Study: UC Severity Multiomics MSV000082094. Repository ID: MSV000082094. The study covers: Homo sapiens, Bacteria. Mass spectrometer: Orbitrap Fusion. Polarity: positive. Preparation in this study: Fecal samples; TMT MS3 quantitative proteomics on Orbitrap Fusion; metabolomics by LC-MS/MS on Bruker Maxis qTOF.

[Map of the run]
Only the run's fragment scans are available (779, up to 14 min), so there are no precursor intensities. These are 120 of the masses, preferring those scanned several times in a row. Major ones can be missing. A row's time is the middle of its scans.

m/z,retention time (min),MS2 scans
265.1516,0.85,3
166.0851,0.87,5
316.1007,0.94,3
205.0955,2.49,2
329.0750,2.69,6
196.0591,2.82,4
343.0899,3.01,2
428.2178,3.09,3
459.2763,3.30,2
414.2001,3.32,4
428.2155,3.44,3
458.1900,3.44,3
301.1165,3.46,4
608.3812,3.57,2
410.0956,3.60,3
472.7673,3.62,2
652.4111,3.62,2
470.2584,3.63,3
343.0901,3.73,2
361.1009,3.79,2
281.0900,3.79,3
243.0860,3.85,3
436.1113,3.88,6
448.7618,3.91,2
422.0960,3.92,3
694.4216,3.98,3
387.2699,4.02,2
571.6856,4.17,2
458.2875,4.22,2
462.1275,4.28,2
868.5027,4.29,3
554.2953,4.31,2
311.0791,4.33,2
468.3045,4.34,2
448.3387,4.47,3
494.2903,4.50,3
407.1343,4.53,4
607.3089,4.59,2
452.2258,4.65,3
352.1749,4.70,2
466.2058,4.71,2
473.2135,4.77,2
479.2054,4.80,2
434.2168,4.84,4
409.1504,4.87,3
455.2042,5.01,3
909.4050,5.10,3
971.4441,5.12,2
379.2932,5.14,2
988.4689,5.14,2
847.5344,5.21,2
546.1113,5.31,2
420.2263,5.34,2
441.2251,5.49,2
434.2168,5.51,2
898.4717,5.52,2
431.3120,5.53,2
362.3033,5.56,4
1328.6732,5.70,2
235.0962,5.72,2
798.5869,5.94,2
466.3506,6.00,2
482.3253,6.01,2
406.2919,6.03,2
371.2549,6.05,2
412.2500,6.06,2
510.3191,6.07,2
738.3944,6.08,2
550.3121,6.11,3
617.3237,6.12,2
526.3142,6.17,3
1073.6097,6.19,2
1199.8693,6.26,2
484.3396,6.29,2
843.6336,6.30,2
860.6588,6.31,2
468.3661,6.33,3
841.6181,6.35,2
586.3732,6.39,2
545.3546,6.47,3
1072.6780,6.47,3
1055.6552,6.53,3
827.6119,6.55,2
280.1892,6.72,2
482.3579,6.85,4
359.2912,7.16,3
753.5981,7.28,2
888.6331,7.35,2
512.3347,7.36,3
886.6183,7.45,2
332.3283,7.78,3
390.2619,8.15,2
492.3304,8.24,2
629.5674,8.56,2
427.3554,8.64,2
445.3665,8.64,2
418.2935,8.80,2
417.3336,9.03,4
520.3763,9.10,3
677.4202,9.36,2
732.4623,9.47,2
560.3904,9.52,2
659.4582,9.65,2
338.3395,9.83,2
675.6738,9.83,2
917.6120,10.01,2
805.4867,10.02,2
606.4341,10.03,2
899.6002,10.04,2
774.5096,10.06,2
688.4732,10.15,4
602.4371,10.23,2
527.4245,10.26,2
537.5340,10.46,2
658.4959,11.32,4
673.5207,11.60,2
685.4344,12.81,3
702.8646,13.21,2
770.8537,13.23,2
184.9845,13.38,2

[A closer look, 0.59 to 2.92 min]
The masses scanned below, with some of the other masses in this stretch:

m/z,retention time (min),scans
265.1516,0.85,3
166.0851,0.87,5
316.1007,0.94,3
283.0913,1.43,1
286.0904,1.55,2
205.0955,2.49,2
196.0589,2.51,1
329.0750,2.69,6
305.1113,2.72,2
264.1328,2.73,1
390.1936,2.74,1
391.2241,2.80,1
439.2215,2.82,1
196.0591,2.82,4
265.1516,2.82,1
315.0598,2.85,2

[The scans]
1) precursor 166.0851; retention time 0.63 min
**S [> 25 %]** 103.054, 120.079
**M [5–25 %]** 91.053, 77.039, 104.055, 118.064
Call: [M+H]+, C9H11NO2, NC(Cc1ccccc1)C(=O)O, Phenylalanine [level 2]. Belongs to Carboxylic acids and derivatives.
Assigned peaks: m/z 77.039 C6H5+ phenyl | m/z 91.053 C7H7+ benzyl/tropylium | m/z 103.054 C8H7+ (CH5NO2 lost) | m/z 118.064 C8H8N+ (CH4O2 lost) | m/z 120.079 C8H10N+ phenylalanine immonium

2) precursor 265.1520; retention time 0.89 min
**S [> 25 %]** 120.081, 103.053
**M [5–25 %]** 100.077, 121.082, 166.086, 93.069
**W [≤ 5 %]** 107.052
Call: Tentatively Phenylalanylvaline, CC(C)C(NC(=O)C(N)Cc1ccccc1)C(=O)O or a related isomer (C14H20N2O3, [M+H]+). Likely class: Carboxylic acids and derivatives.
Assigned peaks: m/z 93.069 C7H9+ (C7H12N2O3 lost) | m/z 103.053 C8H7+ (C6H14N2O3 lost) | m/z 120.081 C8H10N+ (C6H11NO3 lost) | m/z 166.086 C9H12NO2+ (C5H9NO lost)

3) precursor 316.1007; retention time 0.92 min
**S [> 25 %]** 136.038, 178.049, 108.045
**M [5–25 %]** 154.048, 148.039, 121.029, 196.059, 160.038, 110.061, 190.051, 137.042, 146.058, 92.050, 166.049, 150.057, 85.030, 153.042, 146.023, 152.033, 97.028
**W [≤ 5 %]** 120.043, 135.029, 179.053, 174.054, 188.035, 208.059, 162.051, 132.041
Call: Likely formula C13H17NO8 ([M+H]+, ion C13H18NO8+).
Assigned peaks: m/z 92.050 C6H6N+ | m/z 97.028 C5H5O2+ | m/z 108.045 C6H6NO+ | m/z 110.061 C6H8NO+ | m/z 120.043 C7H6NO+ (C6H12O7 lost) | m/z 121.029 C7H5O2+ (C6H13NO6 lost) | m/z 135.029 C4H7O5+ (C9H11NO3 lost) | m/z 136.038 C7H6NO2+ (C6H12O6 lost) | m/z 148.039 C8H6NO2+ (C5H12O6 lost) | m/z 152.033 C7H6NO3+ (C6H12O5 lost) | m/z 154.048 C7H8NO3+ (C6H10O5 lost) | m/z 160.038 C9H6NO2+ | m/z 166.049 C8H8NO3+ (C5H10O5 lost) | m/z 174.054 C10H8NO2+ | m/z 178.049 C9H8NO3+ (C4H10O5 lost) | m/z 196.059 C9H10NO4+ (C4H8O4 lost)
Chance of each structure for C13H17NO8 [M+H]+: 18% O=C(O)c1cc(NC2OC(CO)C(O)C(O)C2O)ccc1O | 4% O=C(O)c1cccc(O)c1NC1OC(CO)C(O)C(O)C1O (in silico) | 78% not listed

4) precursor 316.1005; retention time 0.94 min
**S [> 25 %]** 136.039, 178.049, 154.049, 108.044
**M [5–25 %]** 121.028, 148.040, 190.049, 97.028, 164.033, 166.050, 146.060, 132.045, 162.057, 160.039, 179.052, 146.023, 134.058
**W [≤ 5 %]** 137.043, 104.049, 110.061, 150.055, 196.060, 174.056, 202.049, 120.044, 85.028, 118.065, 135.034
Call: Likely formula C13H17NO8 ([M+H]+, ion C13H18NO8+).
Assigned peaks: m/z 97.028 C5H5O2+ | m/z 104.049 C7H6N+ | m/z 108.044 C6H6NO+ | m/z 121.028 C7H5O2+ (C6H13NO6 lost) | m/z 134.058 C8H8NO+ (C5H10O7 lost) | m/z 136.039 C7H6NO2+ (C6H12O6 lost) | m/z 146.060 C9H8NO+ (C4H10O7 lost) | m/z 148.040 C8H6NO2+ (C5H12O6 lost) | m/z 150.055 C8H8NO2+ (C5H10O6 lost) | m/z 154.049 C7H8NO3+ (C6H10O5 lost) | m/z 160.039 C9H6NO2+ | m/z 164.033 C8H6NO3+ (C5H12O5 lost) | m/z 166.050 C8H8NO3+ (C5H10O5 lost) | m/z 178.049 C9H8NO3+ (C4H10O5 lost) | m/z 190.049 C10H8NO3+ | m/z 196.060 C9H10NO4+ (C4H8O4 lost)
Chance of each structure for C13H17NO8 [M+H]+: 18% O=C(O)c1cc(NC2OC(CO)C(O)C(O)C2O)ccc1O | 4% O=C(O)c1cccc(O)c1NC1OC(CO)C(O)C(O)C1O (in silico) | 78% not listed

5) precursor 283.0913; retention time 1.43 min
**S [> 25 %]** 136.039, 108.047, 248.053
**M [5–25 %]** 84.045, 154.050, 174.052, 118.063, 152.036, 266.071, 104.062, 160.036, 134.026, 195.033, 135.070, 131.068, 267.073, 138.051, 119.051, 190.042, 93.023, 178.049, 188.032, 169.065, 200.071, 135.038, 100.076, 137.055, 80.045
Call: Likely formula C12H14N2O6 ([M+H]+, ion C12H15N2O6+). Likely class: Carboxylic acids and derivatives.
Assigned peaks: m/z 84.045 C4H6NO+ (C8H9NO5 lost) | m/z 100.076 C5H10NO+ (C7H5NO5 lost) | m/z 131.068 C6H11O3+ (C6H4N2O3 lost) | m/z 135.038 C3H7N2O4+ (C9H8O2 lost) | m/z 136.039 C7H6NO2+ (C5H9NO4 lost) | m/z 137.055 C3H9N2O4+ (C9H6O2 lost) | m/z 154.050 C7H8NO3+ (C5H7NO3 lost) | m/z 178.049 C9H8NO3+ (C3H7NO3 lost) | m/z 188.032 C10H6NO3+ | m/z 248.053 C12H10NO5+ (H2O + NH3 lost)

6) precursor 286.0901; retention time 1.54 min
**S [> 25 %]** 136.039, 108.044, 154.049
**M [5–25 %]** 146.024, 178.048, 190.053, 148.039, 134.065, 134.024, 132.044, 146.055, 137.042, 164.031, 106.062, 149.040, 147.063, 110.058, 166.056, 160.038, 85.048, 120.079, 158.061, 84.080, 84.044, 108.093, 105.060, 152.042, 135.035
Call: Best ion formula, uncertain: C12H16NO7+.
Assigned peaks: m/z 84.044 C4H6NO+ | m/z 84.080 C5H10N+ | m/z 108.044 C6H6NO+ (C6H10O6 lost) | m/z 110.058 C6H8NO+ (C6H8O6 lost) | m/z 120.079 C8H10N+ (C4H6O7 lost) | m/z 132.044 C8H6NO+ (C4H10O6 lost) | m/z 136.039 C7H6NO2+ (C5H10O5 lost) | m/z 147.063 C6H11O4+ (C6H5NO3 lost) | m/z 148.039 C8H6NO2+ (C4H10O5 lost) | m/z 154.049 C7H8NO3+ (C5H8O4 lost) | m/z 160.038 C9H6NO2+ | m/z 178.048 C9H8NO3+ (C3H8O4 lost)
Chance of each structure for C12H15NO7 [M+H]+: 9% O=C(O)c1ccccc1NOC1OC(CO)C(O)C1O | 5% O=C(O)c1ccc(NC2OCC(O)C(O)C2O)cc1O (in silico) | 86% not listed

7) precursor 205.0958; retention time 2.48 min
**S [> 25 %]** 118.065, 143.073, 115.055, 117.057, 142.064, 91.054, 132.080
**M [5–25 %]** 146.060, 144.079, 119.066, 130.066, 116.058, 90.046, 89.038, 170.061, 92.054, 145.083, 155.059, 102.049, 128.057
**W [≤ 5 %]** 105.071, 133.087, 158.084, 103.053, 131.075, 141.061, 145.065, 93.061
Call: Tryptophan, C11H12N2O2, [M+H]+, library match (level 2). SMILES NC(Cc1c[nH]c2ccccc12)C(=O)O. Belongs to Organoheterocyclic compounds > Indoles and derivatives.
Assigned peaks: m/z 89.038 C7H5+ (C4H8N2O2 lost) | m/z 91.054 C7H7+ (C4H6N2O2 lost) | m/z 103.053 C8H7+ (C3H6N2O2 lost) | m/z 115.055 C9H7+ (C2H6N2O2 lost) | m/z 117.057 C8H7N+• | m/z 118.065 C8H8N+ (piece *c1c[nH]c2ccccc12) | m/z 132.080 C9H10N+ (piece *Cc1c[nH]c2ccccc12) | m/z 142.064 C10H8N+ (CH5NO2 lost) | m/z 143.073 C10H9N+• | m/z 144.079 C10H10N+ (CH3NO2 lost) | m/z 145.065 C10H9O+ (CH4N2O lost) | m/z 146.060 C9H8NO+ (C2H5NO lost) | m/z 155.059 C10H7N2+

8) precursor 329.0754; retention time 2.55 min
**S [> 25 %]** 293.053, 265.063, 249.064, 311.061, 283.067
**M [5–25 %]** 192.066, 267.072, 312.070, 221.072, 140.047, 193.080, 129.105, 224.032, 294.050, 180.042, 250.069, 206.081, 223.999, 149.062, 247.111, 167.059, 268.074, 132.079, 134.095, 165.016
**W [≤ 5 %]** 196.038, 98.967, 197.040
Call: Ranked ion formulas (unconfirmed): C17H14FN2O2S+ 0.80. If right, neutral C17H13FN2O2S, [M+H]+. Assuming C17H14FN2O2S+: fragment formulas: 311.061 C17H12FN2OS+, 293.053 C17H10FN2S+, 283.067 C16H12FN2S+, 265.063 C17H10FO2+, 249.064 C15H9N2O2+, 165.016 C9H6FS+, 132.079 C9H10N+.

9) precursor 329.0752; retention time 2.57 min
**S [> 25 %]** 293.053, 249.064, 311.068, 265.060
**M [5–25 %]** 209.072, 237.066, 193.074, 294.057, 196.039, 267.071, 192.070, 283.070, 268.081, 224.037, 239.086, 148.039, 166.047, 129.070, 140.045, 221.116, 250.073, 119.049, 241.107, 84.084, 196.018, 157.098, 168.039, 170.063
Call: Likely formula C16H12N2O6 ([M+H]+, ion C16H13N2O6+).
Assigned peaks: m/z 119.049 C8H7O+ | m/z 129.070 C10H9+ | m/z 148.039 C8H6NO2+ (C8H7NO4 lost) | m/z 193.074 C13H9N2+ (C3H4O6 lost) | m/z 237.066 C14H9N2O2+ (C2H4O4 lost) | m/z 249.064 C15H9N2O2+ (CH4O4 lost) | m/z 265.060 C15H9N2O3+ (CH2O2 + H2O lost) | m/z 283.070 C15H11N2O4+ (CH2O2 lost) | m/z 293.053 C16H9N2O4+ (2 H2O lost)
Chance of each structure for C16H12N2O6 [M+H]+: 11% Actinocin, Cc1c2oc3c(C)ccc(C(=O)O)c3nc-2c(C(=O)O)c(N)c1=O | 89% not listed

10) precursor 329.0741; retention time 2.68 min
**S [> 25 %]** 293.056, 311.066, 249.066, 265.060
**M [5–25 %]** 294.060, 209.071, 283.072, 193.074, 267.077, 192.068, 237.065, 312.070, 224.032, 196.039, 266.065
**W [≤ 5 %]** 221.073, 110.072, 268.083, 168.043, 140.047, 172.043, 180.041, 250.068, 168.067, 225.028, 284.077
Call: Likely formula C16H12N2O6 ([M+H]+, ion C16H13N2O6+).
Assigned peaks: m/z 193.074 C13H9N2+ (C3H4O6 lost) | m/z 209.071 C13H9N2O+ (C3H4O5 lost) | m/z 237.065 C14H9N2O2+ (C2H4O4 lost) | m/z 249.066 C15H9N2O2+ (CH4O4 lost) | m/z 265.060 C15H9N2O3+ (CH2O2 + H2O lost) | m/z 283.072 C15H11N2O4+ (CH2O2 lost) | m/z 293.056 C16H9N2O4+ (2 H2O lost) | m/z 311.066 C16H11N2O5+ (H2O lost)
Chance of each structure for C16H12N2O6 [M+H]+: 11% Actinocin, Cc1c2oc3c(C)ccc(C(=O)O)c3nc-2c(C(=O)O)c(N)c1=O | 89% not listed

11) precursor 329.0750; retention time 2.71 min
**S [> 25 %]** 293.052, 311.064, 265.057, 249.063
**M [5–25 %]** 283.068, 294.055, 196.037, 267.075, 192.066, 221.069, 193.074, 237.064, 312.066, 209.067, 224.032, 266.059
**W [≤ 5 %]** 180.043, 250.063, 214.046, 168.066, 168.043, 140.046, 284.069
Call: Likely formula C16H12N2O6 ([M+H]+, ion C16H13N2O6+).
Assigned peaks: m/z 192.066 C10H10NO3+ (C6H3NO3 lost) | m/z 193.074 C13H9N2+ (C3H4O6 lost) | m/z 221.069 C14H9N2O+ (C2H4O5 lost) | m/z 237.064 C14H9N2O2+ (C2H4O4 lost) | m/z 249.063 C12H11NO5+• | m/z 265.057 C12H11NO6+• | m/z 267.075 C15H11N2O3+ (CH2O3 lost) | m/z 293.052 C16H9N2O4+ (2 H2O lost) | m/z 311.064 C16H11N2O5+ (H2O lost)
Chance of each structure for C16H12N2O6 [M+H]+: 11% Actinocin, Cc1c2oc3c(C)ccc(C(=O)O)c3nc-2c(C(=O)O)c(N)c1=O | 89% not listed

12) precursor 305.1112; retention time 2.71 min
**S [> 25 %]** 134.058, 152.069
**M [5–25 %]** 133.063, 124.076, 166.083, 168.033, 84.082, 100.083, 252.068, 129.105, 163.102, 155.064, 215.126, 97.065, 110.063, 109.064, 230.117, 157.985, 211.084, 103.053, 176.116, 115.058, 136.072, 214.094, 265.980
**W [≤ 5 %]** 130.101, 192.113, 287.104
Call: Likely formula C15H16N2O5 ([M+H]+, ion C15H17N2O5+).
Assigned peaks: m/z 97.065 C6H9O+ | m/z 103.053 C8H7+ | m/z 109.064 C7H9O+ (C8H8N2O4 lost) | m/z 124.076 C7H10NO+ (C8H7NO4 lost) | m/z 133.063 C9H9O+ (C6H8N2O4 lost) | m/z 134.058 C8H8NO+ (C7H9NO4 lost) | m/z 152.069 C8H10NO2+ (C7H7NO3 lost) | m/z 230.117 C14H16NO2+ (CHNO3 lost)

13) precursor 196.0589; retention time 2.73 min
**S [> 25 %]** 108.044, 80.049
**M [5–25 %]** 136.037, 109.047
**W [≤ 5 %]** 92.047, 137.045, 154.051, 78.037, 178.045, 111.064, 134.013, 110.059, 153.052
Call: [M+H]+ of C9H9NO4, probably N-Acetyl Mesalazine, CC(=O)Nc1ccc(O)c(C(=O)O)c1. Likely class: Benzene and substituted derivatives. This scan alone may not settle the call.
Assigned peaks: m/z 80.049 C5H6N+ (C4H4O4 lost) | m/z 108.044 C6H6NO+ (C3H4O3 lost)
Chance of each structure for C9H9NO4 [M+H]+: 82% N-Acetyl Mesalazine, CC(=O)Nc1ccc(O)c(C(=O)O)c1 | 18% not listed

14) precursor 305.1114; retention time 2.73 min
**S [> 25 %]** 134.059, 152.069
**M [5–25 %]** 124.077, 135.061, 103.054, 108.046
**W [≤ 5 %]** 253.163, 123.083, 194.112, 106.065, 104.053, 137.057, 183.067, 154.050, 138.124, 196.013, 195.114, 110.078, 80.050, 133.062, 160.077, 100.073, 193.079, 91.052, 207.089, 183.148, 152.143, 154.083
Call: Likely formula C15H16N2O5 ([M+H]+, ion C15H17N2O5+). This scan alone may not settle the call.
Assigned peaks: m/z 103.054 C8H7+ | m/z 134.059 C8H8NO+ (C7H9NO4 lost) | m/z 152.069 C8H10NO2+ (C7H7NO3 lost)

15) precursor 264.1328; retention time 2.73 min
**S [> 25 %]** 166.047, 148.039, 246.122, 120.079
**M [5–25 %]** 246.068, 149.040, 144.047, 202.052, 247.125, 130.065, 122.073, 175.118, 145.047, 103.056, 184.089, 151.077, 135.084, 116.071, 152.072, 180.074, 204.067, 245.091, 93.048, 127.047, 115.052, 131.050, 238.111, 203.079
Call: Neutral losses: H2O to 246.122. Low-mass fragments fit 130.065 C9H8N+.

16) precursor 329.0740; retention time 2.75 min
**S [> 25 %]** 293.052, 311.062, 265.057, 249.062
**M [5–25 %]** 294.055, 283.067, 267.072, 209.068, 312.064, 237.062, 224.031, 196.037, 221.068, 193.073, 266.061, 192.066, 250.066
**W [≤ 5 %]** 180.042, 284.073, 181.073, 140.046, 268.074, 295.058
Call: Likely formula C16H12N2O6 ([M+H]+, ion C16H13N2O6+).

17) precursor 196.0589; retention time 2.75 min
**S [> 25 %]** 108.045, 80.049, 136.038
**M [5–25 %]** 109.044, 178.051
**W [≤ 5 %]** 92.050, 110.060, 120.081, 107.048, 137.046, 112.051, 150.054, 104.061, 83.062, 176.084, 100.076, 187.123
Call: The ion is C9H10NO4+. Likely class: Benzene and substituted derivatives.
Assigned peaks: m/z 80.049 C5H6N+ (C4H4O4 lost) | m/z 108.045 C6H6NO+ (C3H4O3 lost) | m/z 136.038 C7H6NO2+ (C2H4O2 lost)

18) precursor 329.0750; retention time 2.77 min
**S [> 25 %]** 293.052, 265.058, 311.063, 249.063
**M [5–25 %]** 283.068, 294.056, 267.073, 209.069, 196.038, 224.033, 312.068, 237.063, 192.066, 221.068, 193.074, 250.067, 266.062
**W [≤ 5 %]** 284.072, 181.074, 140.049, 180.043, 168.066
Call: Likely formula C16H12N2O6 ([M+H]+, ion C16H13N2O6+).
Assigned peaks: m/z 193.074 C13H9N2+ (C3H4O6 lost) | m/z 209.069 C13H9N2O+ (C3H4O5 lost) | m/z 237.063 C14H9N2O2+ (C2H4O4 lost) | m/z 249.063 C15H9N2O2+ (CH4O4 lost) | m/z 265.058 C15H9N2O3+ (CH2O2 + H2O lost) | m/z 293.052 C16H9N2O4+ (2 H2O lost) | m/z 311.063 C16H11N2O5+ (H2O lost)
Chance of each structure for C16H12N2O6 [M+H]+: 11% Actinocin, Cc1c2oc3c(C)ccc(C(=O)O)c3nc-2c(C(=O)O)c(N)c1=O | 89% not listed

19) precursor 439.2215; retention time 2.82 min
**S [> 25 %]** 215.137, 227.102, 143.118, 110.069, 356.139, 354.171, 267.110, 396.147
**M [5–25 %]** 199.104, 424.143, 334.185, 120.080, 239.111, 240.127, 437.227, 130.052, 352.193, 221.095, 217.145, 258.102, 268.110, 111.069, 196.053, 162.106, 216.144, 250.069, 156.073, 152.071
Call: Low-mass fragments fit 152.071 C8H10NO2+, 120.080 C8H10N+.

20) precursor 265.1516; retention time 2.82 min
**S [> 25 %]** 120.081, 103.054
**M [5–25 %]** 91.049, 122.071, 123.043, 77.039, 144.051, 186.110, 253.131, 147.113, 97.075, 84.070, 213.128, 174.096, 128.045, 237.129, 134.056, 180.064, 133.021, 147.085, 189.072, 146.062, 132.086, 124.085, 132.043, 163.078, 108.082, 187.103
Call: Likely formula C14H20N2O3 ([M+H]+, ion C14H21N2O3+). Likely class: Carboxylic acids and derivatives.
Assigned peaks: m/z 77.039 C6H5+ (C8H16N2O3 lost) | m/z 91.049 C2H7N2O2+ (C12H14O lost) | m/z 97.075 C5H9N2+ (C9H12O3 lost) | m/z 103.054 C8H7+ (C6H14N2O3 lost) | m/z 120.081 C8H10N+ (C6H11NO3 lost) | m/z 123.043 C7H7O2+ (C7H14N2O lost) | m/z 132.043 C8H6NO+ (C6H15NO2 lost) | m/z 147.113 C6H15N2O2+ (C8H6O lost) | m/z 180.064 C9H10NO3+ (C5H11N lost)

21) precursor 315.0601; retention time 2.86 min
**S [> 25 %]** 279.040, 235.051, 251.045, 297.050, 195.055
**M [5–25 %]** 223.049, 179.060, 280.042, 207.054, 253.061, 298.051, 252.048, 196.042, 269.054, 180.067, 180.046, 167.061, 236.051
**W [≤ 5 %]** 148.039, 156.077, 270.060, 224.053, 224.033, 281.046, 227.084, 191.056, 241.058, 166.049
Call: Likely formula C15H10N2O6 ([M+H]+, ion C15H11N2O6+).
Assigned peaks: m/z 148.039 C8H6NO2+ (C7H5NO4 lost) | m/z 179.060 C12H7N2+ (C3H4O6 lost) | m/z 195.055 C12H7N2O+ (C3H4O5 lost) | m/z 207.054 C13H7N2O+ (C2H4O5 lost) | m/z 223.049 C13H7N2O2+ (C2H4O4 lost) | m/z 253.061 C14H9N2O3+ (CH2O3 lost) | m/z 269.054 C14H9N2O4+ (CH2O2 lost) | m/z 297.050 C15H9N2O5+ (H2O lost)

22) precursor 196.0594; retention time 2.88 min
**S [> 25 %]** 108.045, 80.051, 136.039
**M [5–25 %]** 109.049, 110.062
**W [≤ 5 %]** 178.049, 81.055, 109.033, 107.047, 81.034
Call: [M+H]+ of C9H9NO4, probably N-Acetyl Mesalazine, CC(=O)Nc1ccc(O)c(C(=O)O)c1. Likely class: Benzene and substituted derivatives.
Assigned peaks: m/z 108.045 C6H6NO+ (C3H4O3 lost) | m/z 136.039 C7H6NO2+ (C2H4O2 lost) | m/z 178.049 C9H8NO3+ (H2O lost)
Chance of each structure for C9H9NO4 [M+H]+: 84% N-Acetyl Mesalazine, CC(=O)Nc1ccc(O)c(C(=O)O)c1 | 16% not listed

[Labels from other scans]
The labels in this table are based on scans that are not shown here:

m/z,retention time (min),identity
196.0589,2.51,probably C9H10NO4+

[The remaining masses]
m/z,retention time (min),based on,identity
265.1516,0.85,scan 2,"tentatively Phenylalanylvaline or an isomer, C14H20N2O3 [M+H]+"
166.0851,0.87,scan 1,"putatively Phenylalanine, C9H11NO2 [M+H]+"
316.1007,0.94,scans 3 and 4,probably C13H17NO8 [M+H]+
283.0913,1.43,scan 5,probably C12H14N2O6 [M+H]+
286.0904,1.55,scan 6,tentatively C12H16NO7+
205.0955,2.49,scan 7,"putatively Tryptophan, C11H12N2O2 [M+H]+"
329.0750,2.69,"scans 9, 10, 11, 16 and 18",probably C16H12N2O6 [M+H]+
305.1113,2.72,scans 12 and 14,probably C15H16N2O5 [M+H]+
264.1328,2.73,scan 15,unknown
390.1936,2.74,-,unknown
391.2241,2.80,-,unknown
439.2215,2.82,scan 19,unknown
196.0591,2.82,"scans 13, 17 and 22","likely N-Acetyl Mesalazine, C9H9NO4 [M+H]+"
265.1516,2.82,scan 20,probably C14H20N2O3 [M+H]+
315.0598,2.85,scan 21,probably C15H10N2O6 [M+H]+